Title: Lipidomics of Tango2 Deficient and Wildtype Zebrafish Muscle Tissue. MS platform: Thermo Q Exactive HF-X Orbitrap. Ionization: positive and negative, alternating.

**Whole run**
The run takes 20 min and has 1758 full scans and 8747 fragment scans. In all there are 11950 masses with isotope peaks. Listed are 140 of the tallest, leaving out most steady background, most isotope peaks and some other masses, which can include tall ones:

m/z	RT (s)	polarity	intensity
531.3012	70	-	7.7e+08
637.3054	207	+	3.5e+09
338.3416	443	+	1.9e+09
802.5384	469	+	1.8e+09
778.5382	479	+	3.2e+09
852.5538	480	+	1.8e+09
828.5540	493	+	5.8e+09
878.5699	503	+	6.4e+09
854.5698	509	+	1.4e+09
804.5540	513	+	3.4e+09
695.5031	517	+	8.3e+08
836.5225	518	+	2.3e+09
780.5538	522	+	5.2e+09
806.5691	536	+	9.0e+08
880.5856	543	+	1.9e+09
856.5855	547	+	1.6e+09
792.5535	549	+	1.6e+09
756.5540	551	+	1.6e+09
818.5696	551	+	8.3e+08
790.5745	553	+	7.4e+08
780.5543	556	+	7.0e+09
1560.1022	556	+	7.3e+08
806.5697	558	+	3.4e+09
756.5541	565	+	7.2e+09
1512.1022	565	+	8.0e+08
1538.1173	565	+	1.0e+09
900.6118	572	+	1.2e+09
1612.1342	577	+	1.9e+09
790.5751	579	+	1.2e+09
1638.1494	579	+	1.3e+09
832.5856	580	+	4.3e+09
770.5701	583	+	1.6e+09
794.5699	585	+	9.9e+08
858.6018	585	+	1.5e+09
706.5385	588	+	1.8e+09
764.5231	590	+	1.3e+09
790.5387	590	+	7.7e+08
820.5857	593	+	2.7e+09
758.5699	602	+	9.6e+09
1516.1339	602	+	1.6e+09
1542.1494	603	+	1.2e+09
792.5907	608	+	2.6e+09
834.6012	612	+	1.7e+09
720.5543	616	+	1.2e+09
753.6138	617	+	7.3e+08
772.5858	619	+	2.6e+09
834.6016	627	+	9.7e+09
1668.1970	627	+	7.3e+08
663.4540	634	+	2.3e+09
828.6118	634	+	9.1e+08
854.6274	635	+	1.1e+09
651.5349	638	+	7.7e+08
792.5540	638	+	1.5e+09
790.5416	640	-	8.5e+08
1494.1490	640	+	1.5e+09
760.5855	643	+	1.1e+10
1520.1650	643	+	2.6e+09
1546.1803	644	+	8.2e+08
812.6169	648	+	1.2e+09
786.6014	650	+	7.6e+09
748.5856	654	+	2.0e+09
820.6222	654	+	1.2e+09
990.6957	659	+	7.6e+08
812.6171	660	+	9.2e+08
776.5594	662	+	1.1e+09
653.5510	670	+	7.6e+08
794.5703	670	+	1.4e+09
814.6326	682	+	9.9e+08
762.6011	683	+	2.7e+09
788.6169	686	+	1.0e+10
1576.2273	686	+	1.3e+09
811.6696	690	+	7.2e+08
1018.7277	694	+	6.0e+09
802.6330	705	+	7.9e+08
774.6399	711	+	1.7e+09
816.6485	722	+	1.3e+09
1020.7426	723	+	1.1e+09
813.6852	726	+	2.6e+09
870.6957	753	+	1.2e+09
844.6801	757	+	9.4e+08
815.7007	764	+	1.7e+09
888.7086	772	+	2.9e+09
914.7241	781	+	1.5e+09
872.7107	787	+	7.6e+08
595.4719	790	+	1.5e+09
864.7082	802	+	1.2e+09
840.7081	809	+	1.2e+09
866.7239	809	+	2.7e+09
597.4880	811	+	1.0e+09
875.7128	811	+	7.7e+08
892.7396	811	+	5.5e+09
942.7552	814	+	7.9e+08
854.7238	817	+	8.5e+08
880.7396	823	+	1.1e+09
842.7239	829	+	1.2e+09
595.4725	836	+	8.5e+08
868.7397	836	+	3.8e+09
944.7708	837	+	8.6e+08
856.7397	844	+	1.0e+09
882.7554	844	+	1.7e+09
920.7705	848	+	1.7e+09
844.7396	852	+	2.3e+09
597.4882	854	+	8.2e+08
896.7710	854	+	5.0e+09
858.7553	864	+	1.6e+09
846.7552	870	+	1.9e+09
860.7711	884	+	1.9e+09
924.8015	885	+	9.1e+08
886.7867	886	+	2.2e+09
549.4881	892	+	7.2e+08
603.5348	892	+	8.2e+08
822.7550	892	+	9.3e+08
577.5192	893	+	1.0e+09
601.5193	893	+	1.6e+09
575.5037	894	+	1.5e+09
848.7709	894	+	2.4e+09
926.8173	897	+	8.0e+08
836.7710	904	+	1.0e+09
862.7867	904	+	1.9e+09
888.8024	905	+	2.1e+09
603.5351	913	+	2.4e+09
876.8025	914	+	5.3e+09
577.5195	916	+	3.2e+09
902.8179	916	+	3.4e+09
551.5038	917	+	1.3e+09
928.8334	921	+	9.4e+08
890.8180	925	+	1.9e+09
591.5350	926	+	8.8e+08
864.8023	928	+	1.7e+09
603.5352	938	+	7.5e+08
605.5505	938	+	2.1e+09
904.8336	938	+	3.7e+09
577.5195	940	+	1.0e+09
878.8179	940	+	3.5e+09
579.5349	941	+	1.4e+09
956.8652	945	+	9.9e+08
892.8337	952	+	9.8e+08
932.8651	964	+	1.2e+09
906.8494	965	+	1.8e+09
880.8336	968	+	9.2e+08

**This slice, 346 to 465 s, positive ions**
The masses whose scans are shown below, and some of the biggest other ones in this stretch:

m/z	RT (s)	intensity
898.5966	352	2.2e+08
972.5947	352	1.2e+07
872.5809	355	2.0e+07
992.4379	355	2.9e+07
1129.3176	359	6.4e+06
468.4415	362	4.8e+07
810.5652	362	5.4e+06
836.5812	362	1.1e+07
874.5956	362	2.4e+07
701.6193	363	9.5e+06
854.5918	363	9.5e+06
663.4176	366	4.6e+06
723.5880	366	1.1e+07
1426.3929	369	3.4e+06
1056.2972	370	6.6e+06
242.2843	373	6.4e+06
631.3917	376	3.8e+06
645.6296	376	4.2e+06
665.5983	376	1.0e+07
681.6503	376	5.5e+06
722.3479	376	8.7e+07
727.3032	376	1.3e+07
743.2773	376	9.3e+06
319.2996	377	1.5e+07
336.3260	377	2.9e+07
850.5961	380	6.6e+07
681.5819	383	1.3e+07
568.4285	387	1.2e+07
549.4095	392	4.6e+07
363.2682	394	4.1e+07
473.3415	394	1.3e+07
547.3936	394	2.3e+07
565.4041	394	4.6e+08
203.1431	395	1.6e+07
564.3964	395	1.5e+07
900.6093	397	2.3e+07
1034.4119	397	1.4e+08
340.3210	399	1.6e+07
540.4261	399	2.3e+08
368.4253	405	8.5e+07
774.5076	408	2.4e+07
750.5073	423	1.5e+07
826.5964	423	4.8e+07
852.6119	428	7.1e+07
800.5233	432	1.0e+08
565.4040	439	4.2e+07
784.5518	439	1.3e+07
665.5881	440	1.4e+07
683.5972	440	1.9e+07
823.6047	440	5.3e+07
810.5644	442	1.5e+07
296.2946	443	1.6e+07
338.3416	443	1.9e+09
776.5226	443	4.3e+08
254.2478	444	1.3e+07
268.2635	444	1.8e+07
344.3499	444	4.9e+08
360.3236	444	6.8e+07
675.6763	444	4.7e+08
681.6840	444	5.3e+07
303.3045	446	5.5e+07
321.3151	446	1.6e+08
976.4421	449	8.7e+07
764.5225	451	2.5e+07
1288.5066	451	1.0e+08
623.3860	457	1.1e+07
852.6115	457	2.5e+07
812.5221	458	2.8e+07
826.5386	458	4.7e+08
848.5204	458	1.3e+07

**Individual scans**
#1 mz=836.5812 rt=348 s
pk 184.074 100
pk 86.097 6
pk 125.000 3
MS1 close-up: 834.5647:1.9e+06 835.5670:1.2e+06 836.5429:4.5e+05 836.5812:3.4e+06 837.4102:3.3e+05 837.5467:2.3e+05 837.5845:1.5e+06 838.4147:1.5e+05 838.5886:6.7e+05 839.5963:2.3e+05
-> Tentative composition C47H83NO9P+.
Peak assignments: 86.097 C5H12N+; 184.074 C5H15NO4P+

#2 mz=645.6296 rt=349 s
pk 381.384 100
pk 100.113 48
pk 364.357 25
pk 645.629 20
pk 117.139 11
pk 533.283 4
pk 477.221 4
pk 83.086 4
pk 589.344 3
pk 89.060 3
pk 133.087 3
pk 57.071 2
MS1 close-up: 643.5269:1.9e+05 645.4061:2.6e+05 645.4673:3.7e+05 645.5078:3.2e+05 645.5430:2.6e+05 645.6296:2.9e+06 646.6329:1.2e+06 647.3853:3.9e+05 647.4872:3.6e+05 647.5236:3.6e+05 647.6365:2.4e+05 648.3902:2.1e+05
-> Ion C42H81N2O2+, likely [M+H]+ of C42H80N2O2; structure open.

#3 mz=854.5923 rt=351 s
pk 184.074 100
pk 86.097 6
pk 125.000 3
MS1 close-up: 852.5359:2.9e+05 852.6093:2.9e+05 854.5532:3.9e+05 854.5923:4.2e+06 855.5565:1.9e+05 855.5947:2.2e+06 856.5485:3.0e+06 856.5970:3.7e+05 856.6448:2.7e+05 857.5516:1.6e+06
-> Tentative composition C47H85NO10P+. Another ion of the same compound would help confirm this. Confidence 0.53.
Peak assignments: 86.097 C5H12N+; 184.074 C5H15NO4P+

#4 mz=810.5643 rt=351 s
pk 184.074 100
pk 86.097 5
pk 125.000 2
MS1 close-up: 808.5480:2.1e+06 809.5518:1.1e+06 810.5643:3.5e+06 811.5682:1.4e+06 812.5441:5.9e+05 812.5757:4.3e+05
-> Tentative composition C45H81NO9P+.
Peak assignments: 86.097 C5H12N+; 184.074 C5H15NO4P+

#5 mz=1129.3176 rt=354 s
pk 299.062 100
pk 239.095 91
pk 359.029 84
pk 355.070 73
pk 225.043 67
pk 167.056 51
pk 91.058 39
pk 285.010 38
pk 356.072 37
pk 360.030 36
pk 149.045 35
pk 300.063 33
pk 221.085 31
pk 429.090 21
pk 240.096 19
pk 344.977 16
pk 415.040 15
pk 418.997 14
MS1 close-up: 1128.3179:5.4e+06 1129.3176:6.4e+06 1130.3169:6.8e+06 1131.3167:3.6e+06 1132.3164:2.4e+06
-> Small ions: 149.045 C5H9O5+. No formula scored well. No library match.

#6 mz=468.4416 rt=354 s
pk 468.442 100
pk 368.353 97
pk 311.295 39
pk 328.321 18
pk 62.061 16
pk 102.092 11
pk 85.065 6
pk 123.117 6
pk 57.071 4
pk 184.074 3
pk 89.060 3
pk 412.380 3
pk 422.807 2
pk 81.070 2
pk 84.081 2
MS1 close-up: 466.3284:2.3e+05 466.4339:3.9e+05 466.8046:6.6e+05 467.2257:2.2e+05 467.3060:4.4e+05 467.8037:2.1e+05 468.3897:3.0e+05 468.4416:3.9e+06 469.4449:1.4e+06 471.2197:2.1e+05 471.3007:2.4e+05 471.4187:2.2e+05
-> Likely CCCCCCCCCCCCCCCCCC(=O)OCCN1C(C)(C)CC(O)CC1(C)C or a close isomer (C29H57NO3, [M+H]+). Confidence 0.71. Likely class: Fatty Acyls.
Peak assignments: 57.071 C4H9+; 62.061 C2H8NO+; 85.065 C5H9O+; 102.092 C5H12NO+; 123.117 C9H15+; 311.295 C20H39O2+; 328.321 C20H42NO2+; 368.353 C23H46NO2+; 468.442 C29H58NO3+ precursor

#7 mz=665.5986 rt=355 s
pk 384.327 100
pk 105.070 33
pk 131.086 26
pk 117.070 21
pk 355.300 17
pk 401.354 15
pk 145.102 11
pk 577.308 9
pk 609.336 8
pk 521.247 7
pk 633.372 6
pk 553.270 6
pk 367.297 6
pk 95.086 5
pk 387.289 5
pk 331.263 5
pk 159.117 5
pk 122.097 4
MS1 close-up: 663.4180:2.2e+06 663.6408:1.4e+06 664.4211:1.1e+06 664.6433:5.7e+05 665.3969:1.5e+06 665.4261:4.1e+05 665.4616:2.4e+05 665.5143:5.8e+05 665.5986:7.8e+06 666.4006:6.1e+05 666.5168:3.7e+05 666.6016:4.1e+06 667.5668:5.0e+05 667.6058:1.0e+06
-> Tentative composition C44H77N2O2+. Confidence 0.53.
Peak assignments: 95.086 C7H11+; 105.070 C8H9+; 117.070 C9H9+; 122.097 C8H12N+; 131.086 C10H11+; 145.102 C11H13+; 159.117 C12H15+; 355.300 C25H39O+; 384.327 C26H42NO+; 401.354 C26H45N2O+
Chance of each structure for C44H76N2O2 [M+H]+: CCCCCCCCC=CCCCCCCCC(=O)NCc1cccc(CNC(=O)CCCCCCCC=CCCCCCCCC)c1, p=10%; CCCCCCCCC=CCCCCCCCC(=O)NCc1ccc(CNC(=O)CCCCCCCC=CCCCCCCCC)cc1, p=5%; none of these, p=85%

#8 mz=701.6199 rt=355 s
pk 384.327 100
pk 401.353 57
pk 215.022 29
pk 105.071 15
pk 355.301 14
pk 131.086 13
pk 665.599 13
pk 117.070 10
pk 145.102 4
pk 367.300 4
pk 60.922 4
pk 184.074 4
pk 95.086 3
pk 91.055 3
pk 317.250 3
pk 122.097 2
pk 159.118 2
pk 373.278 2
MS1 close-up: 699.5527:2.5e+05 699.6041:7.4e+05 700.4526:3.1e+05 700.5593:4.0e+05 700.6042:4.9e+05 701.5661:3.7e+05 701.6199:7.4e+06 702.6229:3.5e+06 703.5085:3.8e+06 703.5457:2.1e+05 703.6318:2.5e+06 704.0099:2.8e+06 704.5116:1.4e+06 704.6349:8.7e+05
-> Tentative composition C44H81N2O4+. Confidence 0.67. Likely class: Fatty Acyls.
Peak assignments: 105.071 C8H9+; 117.070 C9H9+; 131.086 C10H11+; 145.102 C11H13+; 355.301 C25H39O+; 384.327 C26H42NO+; 401.353 C26H45N2O+; 665.599 C44H77N2O2+ loss of 2 H2O
Chance of each structure for C44H80N2O4 [M+H]+: CCCCCCC(O)CCCCCCCCCCC(=O)NCc1cccc(CNC(=O)CCCCCCCCCCC(O)CCCCCC)c1, p=42%; none of these, p=58%

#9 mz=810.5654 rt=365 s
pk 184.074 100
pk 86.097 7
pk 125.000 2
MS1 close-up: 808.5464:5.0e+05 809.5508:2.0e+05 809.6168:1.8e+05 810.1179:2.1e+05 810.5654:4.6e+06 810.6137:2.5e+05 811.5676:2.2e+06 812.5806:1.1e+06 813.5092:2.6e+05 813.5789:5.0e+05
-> Tentative composition C45H81NO9P+.
Peak assignments: 86.097 C5H12N+; 184.074 C5H15NO4P+

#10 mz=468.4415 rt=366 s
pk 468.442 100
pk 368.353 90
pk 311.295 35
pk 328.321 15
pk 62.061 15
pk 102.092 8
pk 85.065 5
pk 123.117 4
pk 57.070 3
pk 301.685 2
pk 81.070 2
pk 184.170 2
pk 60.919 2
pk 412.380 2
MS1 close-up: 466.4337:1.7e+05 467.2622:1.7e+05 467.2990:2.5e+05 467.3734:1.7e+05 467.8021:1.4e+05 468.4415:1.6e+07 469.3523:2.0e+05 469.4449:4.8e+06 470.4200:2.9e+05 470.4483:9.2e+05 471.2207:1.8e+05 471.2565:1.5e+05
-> Likely CCCCCCCCCCCCCCCCCC(=O)OCCN1C(C)(C)CC(O)CC1(C)C or a close isomer (C29H57NO3, [M+H]+). Confidence 0.72.
Peak assignments: 62.061 C2H8NO+; 85.065 C5H9O+; 102.092 C5H12NO+; 123.117 C9H15+; 328.321 C20H42NO2+; 368.353 C23H46NO2+; 468.442 C29H58NO3+ precursor

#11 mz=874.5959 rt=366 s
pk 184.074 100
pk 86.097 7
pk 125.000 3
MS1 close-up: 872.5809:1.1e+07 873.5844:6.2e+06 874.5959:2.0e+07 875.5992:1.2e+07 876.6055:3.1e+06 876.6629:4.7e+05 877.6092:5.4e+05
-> Probably PC 42:8;O, C50H84NO9P, as [M+H]+. Confidence 0.83.
Peak assignments: 86.097 C5H12N+; 184.074 C5H15NO4P+

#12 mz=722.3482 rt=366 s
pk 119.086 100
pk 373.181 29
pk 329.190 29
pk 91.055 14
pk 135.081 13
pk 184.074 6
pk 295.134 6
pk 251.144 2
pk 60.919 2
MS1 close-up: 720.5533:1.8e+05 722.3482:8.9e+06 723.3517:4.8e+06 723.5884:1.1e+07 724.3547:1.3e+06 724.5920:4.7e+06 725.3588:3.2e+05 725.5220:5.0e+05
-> Tentatively CC(C)(c1ccccc1)c1ccc(OC(=O)Oc2ccc(C(C)(C)c3ccc(OC(=O)Oc4ccc(C(C)(C)c5ccccc5)cc4)cc3)cc2)cc1 (C47H44O6, [M+NH4]+). Confidence 0.56.
Peak assignments: 91.055 C7H7+; 119.086 C9H11+; 135.081 C9H11O+; 295.134 C19H19O3+; 329.190 C24H25O+; 373.181 C25H25O3+
Chance of each structure for C47H44O6 [M+NH4]+: CC(C)(c1ccccc1)c1ccc(OC(=O)Oc2ccc(C(C)(C)c3ccc(OC(=O)Oc4ccc(C(C)(C)c5ccccc5)cc4)cc3)cc2)cc1, p=56%; none of these, p=44%

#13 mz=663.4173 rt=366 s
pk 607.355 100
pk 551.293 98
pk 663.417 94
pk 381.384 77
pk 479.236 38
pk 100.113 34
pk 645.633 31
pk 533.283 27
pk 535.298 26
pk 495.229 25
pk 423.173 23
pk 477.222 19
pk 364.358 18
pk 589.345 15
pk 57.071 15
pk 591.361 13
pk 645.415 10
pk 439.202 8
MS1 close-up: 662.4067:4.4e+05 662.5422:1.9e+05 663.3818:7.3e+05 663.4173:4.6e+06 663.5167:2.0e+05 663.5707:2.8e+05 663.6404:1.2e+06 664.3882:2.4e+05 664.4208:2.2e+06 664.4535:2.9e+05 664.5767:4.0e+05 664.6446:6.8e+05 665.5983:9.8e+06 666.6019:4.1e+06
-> Precursor loses C4H8 to 607.355. Small ions: 100.113 C6H14N+, 57.071 C4H9+. Ranked ion formulas (unconfirmed): C43H55N2O4+, score 0.11. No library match.

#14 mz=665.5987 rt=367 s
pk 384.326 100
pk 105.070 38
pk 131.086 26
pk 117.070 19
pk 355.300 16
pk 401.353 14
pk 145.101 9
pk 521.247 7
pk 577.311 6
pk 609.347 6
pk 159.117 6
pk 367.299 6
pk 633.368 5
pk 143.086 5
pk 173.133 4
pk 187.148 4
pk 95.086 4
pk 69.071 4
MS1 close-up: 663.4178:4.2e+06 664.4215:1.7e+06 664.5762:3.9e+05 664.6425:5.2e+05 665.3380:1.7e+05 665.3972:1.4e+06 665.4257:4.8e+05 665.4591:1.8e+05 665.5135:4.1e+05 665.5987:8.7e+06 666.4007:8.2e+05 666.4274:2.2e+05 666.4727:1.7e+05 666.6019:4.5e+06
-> Tentative composition C44H77N2O2+.

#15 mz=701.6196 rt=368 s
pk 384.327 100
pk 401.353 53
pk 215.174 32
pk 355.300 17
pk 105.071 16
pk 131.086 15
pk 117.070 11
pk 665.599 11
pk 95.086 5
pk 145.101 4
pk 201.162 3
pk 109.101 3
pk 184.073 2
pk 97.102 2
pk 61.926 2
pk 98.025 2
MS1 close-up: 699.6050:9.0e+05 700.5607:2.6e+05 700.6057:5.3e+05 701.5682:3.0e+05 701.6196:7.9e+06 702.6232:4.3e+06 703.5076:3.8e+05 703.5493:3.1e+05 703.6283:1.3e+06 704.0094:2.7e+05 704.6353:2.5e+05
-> Tentative composition C44H81N2O4+. Confidence 0.67. Likely class: Fatty Acyls.
Peak assignments: 95.086 C7H11+; 105.071 C8H9+; 117.070 C9H9+; 131.086 C10H11+; 384.327 C26H42NO+; 401.353 C26H45N2O+; 665.599 C44H77N2O2+ loss of 2 H2O
Chance of each structure for C44H80N2O4 [M+H]+: CCCCCCC(O)CCCCCCCCCCC(=O)NCc1cccc(CNC(=O)CCCCCCCCCCC(O)CCCCCC)c1, p=43%; none of these, p=57%

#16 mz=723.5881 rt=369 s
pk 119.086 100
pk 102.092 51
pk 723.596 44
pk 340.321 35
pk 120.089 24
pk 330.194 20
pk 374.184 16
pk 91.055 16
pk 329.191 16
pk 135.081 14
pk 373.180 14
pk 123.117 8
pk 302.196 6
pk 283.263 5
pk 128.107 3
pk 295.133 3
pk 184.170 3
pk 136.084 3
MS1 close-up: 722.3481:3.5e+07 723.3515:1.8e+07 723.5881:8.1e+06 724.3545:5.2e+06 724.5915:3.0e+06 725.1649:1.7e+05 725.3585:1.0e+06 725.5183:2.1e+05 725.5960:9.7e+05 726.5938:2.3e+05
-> Tentative composition C42H79N2O7+. This scan alone may not settle the call. Confidence 0.75. The spectrum may be mixed.
Peak assignments: 91.055 C7H7+; 102.092 C5H12NO+; 119.086 C9H11+; 123.117 C9H15+; 135.081 C9H11O+; 329.191 C24H25O+; 340.321 C21H42NO2+; 723.596 C42H79N2O7+ precursor

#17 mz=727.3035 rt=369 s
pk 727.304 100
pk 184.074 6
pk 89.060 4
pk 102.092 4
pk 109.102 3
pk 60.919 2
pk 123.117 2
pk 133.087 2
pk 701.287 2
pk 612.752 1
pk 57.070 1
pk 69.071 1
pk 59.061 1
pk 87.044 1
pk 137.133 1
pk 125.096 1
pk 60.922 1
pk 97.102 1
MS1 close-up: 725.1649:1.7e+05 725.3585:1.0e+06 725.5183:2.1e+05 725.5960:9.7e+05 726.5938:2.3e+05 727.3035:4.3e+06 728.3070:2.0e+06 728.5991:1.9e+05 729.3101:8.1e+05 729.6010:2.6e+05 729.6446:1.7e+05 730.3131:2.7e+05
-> Comes out with scan 12, and together they fit one molecule, C47H44O6, as [M+NH4]+ there and [M+Na]+ here. Going by this scan only: Small ions: 137.133 C10H17+, 133.087 C6H13O3+, 125.096 C8H13O+, 123.117 C9H15+, 109.102 C8H13+, 102.092 C5H12NO+, 97.102 C7H13+, 89.060 C4H9O2+, 87.044 C4H7O2+, 69.071 C5H9+, 59.061 C2H7N2+, 57.070 C4H9+. No formula scored well. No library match.

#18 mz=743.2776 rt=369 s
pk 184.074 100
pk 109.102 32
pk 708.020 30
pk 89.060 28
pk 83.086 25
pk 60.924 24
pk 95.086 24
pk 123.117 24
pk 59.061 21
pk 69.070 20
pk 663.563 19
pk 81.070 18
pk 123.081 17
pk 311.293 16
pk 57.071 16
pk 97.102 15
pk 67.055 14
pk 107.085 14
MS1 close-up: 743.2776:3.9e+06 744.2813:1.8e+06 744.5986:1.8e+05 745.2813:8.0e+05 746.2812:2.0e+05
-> Elutes with scan 12, and the two masses fit one molecule, C47H44O6, as [M+NH4]+ there and [M+K]+ here. From this scan alone: Small ions: 123.117 C9H15+, 123.081 C8H11O+, 109.102 C8H13+, 107.085 C8H11+, 97.102 C7H13+, 95.086 C7H11+, 89.060 C4H9O2+, 83.086 C6H11+, 81.070 C6H9+, 69.070 C5H9+, 67.055 C5H7+, 59.061 C2H7N2+. No formula scored well. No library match.

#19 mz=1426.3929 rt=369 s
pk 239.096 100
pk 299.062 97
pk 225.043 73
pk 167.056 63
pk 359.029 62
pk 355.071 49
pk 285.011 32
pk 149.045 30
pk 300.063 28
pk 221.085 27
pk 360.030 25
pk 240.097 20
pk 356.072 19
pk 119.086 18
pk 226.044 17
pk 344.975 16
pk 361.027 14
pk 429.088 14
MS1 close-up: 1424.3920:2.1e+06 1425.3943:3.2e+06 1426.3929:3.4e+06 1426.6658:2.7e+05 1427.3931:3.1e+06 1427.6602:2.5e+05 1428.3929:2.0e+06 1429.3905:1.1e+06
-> Small ions: 149.045 C5H9O5+, 119.086 C9H11+. No formula scored well. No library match.

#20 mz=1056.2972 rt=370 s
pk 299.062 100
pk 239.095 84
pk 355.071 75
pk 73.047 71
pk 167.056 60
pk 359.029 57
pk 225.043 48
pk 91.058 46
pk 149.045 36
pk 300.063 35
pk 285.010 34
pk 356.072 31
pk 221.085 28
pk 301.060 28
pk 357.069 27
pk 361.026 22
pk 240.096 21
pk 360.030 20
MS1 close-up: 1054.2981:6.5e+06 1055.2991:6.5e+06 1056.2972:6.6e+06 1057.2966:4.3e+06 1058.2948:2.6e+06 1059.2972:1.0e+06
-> Small ions: 149.045 C5H9O5+. No formula scored well. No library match.

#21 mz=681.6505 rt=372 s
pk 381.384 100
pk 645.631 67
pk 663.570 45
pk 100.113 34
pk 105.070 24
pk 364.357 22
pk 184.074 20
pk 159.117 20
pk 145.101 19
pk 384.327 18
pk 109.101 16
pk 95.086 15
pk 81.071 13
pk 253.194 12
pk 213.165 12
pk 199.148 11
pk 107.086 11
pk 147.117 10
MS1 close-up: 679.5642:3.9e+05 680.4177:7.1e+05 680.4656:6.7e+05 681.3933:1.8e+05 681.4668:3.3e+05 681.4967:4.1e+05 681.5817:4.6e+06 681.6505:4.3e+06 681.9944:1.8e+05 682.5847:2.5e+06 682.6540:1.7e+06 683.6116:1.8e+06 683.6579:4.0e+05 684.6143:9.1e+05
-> Ion C42H85N2O4+, likely [M+H]+ of C42H84N2O4; structure open. Confidence 0.77. The spectrum may be mixed.
Peak assignments: 81.071 C6H9+; 95.086 C7H11+; 100.113 C6H14N+; 105.070 C8H9+; 107.086 C8H11+; 109.101 C8H13+; 145.101 C11H13+; 147.117 C11H15+; 159.117 C12H15+; 199.148 C15H19+; 213.165 C16H21+; 381.384 C24H49N2O+; 645.631 C42H81N2O2+ loss of 2 H2O
Chance of each structure for C42H84N2O4 [M+H]+: CCCCCCC(O)CCCCCCCCCCC(=O)NCCCCCCNC(=O)CCCCCCCCCCC(O)CCCCCC, p=21%; none of these, p=79%

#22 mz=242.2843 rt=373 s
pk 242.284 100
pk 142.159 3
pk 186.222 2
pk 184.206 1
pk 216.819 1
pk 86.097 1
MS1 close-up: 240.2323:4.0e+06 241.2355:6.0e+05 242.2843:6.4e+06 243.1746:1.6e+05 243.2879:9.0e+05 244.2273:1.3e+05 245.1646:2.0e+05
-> Likely Tetrabutylammonium, CCCC[N+](CCCC)(CCCC)CCCC (C16H36N, [M]+). Confidence 0.80. Likely class: Organonitrogen compounds.
Peak assignments: 86.097 C5H12N+; 142.159 C9H20N+; 184.206 C12H26N+ loss of C4H10; 186.222 C12H28N+ loss of C4H8; 242.284 C16H36N+ precursor
Chance of each structure for C16H36N [M]+: Tetrabutylammonium, CCCC[N+](CCCC)(CCCC)CCCC, p=80%; dibutyl-bis(2-methylpropyl)azanium, CCCC[N+](CCCC)(CC(C)C)CC(C)C, p=7%; tributyl(2-methylpropyl)azanium, CCCC[N+](CCCC)(CCCC)CC(C)C, p=5%; none of these, p=8%

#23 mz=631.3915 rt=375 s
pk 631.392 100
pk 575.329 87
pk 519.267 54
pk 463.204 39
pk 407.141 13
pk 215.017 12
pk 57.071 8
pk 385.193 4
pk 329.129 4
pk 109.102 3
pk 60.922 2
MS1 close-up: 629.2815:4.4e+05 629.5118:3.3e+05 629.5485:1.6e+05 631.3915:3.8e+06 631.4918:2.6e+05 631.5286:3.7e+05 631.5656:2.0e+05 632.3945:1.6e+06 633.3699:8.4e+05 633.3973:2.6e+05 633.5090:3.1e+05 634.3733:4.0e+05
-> Precursor loses C4H8 to 575.329. Small ions: 57.071 C4H9+. No formula scored well. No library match.

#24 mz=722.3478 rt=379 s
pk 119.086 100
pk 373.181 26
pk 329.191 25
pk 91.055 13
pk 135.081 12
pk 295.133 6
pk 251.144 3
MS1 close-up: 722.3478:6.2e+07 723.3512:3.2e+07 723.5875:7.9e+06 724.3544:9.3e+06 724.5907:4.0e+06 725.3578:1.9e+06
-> Tentatively CC(C)(c1ccccc1)c1ccc(OC(=O)Oc2ccc(C(C)(C)c3ccc(OC(=O)Oc4ccc(C(C)(C)c5ccccc5)cc4)cc3)cc2)cc1 (C47H44O6, [M+NH4]+). Confidence 0.56.
Peak assignments: 91.055 C7H7+; 119.086 C9H11+; 135.081 C9H11O+; 295.133 C19H19O3+; 329.191 C24H25O+; 373.181 C25H25O3+
Chance of each structure for C47H44O6 [M+NH4]+: CC(C)(c1ccccc1)c1ccc(OC(=O)Oc2ccc(C(C)(C)c3ccc(OC(=O)Oc4ccc(C(C)(C)c5ccccc5)cc4)cc3)cc2)cc1, p=56%; none of these, p=44%

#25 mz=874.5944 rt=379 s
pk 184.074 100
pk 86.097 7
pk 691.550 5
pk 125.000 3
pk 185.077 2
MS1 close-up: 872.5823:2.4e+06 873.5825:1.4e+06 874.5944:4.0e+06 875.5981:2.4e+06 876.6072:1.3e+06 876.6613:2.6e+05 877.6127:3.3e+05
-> Probably PC 42:8;O, C50H84NO9P, as [M+H]+. Confidence 0.83.
Peak assignments: 86.097 C5H12N+; 184.074 C5H15NO4P+; 691.550 C49H71O2+

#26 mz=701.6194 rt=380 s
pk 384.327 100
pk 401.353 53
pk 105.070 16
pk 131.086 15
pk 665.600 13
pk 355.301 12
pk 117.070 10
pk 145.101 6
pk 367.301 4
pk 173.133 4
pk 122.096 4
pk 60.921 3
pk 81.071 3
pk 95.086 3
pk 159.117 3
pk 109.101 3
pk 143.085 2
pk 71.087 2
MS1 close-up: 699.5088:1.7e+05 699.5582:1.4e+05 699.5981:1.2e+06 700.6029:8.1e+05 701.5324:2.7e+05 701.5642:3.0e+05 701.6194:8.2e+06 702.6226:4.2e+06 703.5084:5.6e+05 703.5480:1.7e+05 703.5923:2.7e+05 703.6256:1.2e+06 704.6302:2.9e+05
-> Tentative composition C44H81N2O4+. Confidence 0.67. Likely class: Fatty Acyls.
Peak assignments: 105.070 C8H9+; 117.070 C9H9+; 131.086 C10H11+; 145.101 C11H13+; 355.301 C25H39O+; 367.301 C26H39O+; 384.327 C26H42NO+; 401.353 C26H45N2O+; 665.600 C44H77N2O2+ loss of 2 H2O
Chance of each structure for C44H80N2O4 [M+H]+: CCCCCCC(O)CCCCCCCCCCC(=O)NCc1cccc(CNC(=O)CCCCCCCCCCC(O)CCCCCC)c1, p=43%; none of these, p=57%

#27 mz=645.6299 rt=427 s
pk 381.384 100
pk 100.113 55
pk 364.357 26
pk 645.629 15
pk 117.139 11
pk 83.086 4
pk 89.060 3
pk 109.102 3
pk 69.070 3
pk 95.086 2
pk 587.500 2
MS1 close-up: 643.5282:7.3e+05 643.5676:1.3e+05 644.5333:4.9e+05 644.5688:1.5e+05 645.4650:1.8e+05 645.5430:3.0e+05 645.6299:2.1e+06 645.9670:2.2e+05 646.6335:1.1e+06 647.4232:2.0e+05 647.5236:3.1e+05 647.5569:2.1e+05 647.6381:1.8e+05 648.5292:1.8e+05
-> This mass peaks at the same time as that of scan 21, and together they fit one molecule, C42H84N2O4, as [M+H]+ there and [M+H-2H2O]+ here. That would make the ion C42H81N2O2+.

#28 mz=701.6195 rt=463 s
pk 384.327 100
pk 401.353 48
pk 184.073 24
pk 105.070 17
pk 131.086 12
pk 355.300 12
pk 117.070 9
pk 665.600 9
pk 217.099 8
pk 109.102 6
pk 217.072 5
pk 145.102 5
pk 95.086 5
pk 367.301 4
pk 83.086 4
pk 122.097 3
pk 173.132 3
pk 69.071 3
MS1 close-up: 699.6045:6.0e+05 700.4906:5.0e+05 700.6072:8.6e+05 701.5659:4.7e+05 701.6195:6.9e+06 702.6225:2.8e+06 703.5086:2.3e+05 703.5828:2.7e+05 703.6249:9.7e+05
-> Tentative composition C44H81N2O4+. Confidence 0.57.
Peak assignments: 95.086 C7H11+; 105.070 C8H9+; 109.102 C8H13+; 117.070 C9H9+; 131.086 C10H11+; 145.102 C11H13+; 355.300 C25H39O+; 367.301 C26H39O+; 384.327 C26H42NO+; 401.353 C26H45N2O+; 665.600 C44H77N2O2+ loss of 2 H2O
Chance of each structure for C44H80N2O4 [M+H]+: CCCCCCC(O)CCCCCCCCCCC(=O)NCc1cccc(CNC(=O)CCCCCCCCCCC(O)CCCCCC)c1, p=28%; none of these, p=72%

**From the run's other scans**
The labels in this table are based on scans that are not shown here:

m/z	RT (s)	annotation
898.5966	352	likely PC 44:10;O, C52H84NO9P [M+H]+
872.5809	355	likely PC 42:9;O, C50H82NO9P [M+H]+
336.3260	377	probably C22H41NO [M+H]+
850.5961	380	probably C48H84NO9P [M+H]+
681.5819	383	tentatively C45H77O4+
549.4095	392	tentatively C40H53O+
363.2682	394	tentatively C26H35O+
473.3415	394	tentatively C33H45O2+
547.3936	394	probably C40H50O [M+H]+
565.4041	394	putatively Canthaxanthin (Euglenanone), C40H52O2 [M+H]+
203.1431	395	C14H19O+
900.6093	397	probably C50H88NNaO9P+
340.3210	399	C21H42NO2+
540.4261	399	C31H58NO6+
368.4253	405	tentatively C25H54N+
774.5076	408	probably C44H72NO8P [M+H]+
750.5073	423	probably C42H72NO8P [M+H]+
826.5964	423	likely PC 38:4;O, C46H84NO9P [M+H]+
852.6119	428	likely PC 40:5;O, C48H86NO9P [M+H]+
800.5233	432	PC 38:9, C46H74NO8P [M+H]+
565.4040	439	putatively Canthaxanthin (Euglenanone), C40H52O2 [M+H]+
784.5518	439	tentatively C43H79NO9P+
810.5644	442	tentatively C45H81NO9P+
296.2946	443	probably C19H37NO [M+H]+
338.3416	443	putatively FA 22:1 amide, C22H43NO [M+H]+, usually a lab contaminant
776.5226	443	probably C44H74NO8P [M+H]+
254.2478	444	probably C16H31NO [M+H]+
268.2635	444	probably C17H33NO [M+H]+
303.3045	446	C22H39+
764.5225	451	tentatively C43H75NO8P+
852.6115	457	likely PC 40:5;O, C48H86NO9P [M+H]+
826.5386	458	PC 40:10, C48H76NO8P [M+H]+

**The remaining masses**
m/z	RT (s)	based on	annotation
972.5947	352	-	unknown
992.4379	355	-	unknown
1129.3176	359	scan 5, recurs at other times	unknown (perhaps background, or a peak's tail)
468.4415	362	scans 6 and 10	likely CCCCCCCCCCCCCCCCCC(=O)OCCN1C(C)(C)CC(O)CC1(C)C or an isomer, C29H57NO3 [M+H]+, usually a lab contaminant
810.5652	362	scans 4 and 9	tentatively C45H81NO9P+
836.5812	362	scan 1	tentatively C47H83NO9P+
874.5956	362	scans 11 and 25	likely PC 42:8;O, C50H84NO9P [M+H]+
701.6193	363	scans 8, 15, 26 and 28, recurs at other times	tentatively C44H81N2O4+ (perhaps background, or a peak's tail)
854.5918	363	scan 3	tentatively C47H85NO10P+
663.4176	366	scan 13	unknown
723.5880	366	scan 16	tentatively C42H79N2O7+ (the spectrum may be mixed)
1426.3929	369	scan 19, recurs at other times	unknown (perhaps background, or a peak's tail)
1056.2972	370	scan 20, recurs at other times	unknown (perhaps background, or a peak's tail)
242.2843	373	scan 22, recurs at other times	likely Tetrabutylammonium, C16H36N [M]+, usually a lab contaminant (perhaps background, or a peak's tail)
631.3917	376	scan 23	unknown
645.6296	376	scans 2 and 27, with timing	probably [M+H-2H2O]+ of the molecule that gives 681.6503 (C42H84N2O4)
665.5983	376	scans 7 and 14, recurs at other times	tentatively C44H77N2O2+ (perhaps background, or a peak's tail)
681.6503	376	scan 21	probably C42H84N2O4 [M+H]+ (the spectrum may be mixed)
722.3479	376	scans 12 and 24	tentatively CC(C)(c1ccccc1)c1ccc(OC(=O)Oc2ccc(C(C)(C)c3ccc(OC(=O)Oc4ccc(C(C)(C)c5ccccc5)cc4)cc3)cc2)cc1, C47H44O6 [M+NH4]+
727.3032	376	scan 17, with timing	probably [M+Na]+ of the molecule that gives 722.3479 (C47H44O6)
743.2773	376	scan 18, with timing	probably [M+K]+ of the molecule that gives 722.3479 (C47H44O6)
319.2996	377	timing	probably [M+H-NH3]+ of the molecule that gives 336.3260 (C22H41NO)
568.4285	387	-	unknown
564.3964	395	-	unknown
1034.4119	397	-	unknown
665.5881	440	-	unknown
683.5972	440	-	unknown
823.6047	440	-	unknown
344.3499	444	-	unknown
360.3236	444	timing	probably [M+Na]+ of the molecule that gives 338.3416 (putatively FA 22:1 amide), usually a lab contaminant
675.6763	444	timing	probably [2M+H]+ of the molecule that gives 338.3416 (putatively FA 22:1 amide), usually a lab contaminant
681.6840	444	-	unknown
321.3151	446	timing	probably [M+H-NH3]+ of the molecule that gives 338.3416 (putatively FA 22:1 amide), usually a lab contaminant
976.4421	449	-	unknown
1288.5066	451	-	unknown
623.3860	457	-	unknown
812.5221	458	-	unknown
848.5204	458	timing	probably [M+Na]+ of the molecule that gives 826.5386 (PC 40:10)

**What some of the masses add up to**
- At 376 s, 3 masses probably come from one molecule, tentatively CC(C)(c1ccccc1)c1ccc(OC(=O)Oc2ccc(C(C)(C)c3ccc(OC(=O)Oc4ccc(C(C)(C)c5ccccc5)cc4)cc3)cc2)cc1 (C47H44O6): 722.3479 [M+NH4]+, 727.3032 [M+Na]+ and 743.2773 [M+K]+.
- At 376 s, 2 masses probably come from one molecule, C42H84N2O4: 681.6503 [M+H]+ and 645.6296 [M+H-2H2O]+.
- At 377 s, 2 masses probably come from one molecule, C22H41NO: 336.3260 [M+H]+ and 319.2996 [M+H-NH3]+.
- At 443 s, 4 masses probably come from one molecule, putatively FA 22:1 amide (C22H43NO), usually a lab contaminant: 338.3416 [M+H]+, 360.3236 [M+Na]+, 675.6763 [2M+H]+ and 321.3151 [M+H-NH3]+.
- At 458 s, 2 masses probably come from one molecule, PC 40:10 (C48H76NO8P): 826.5386 [M+H]+ and 848.5204 [M+Na]+.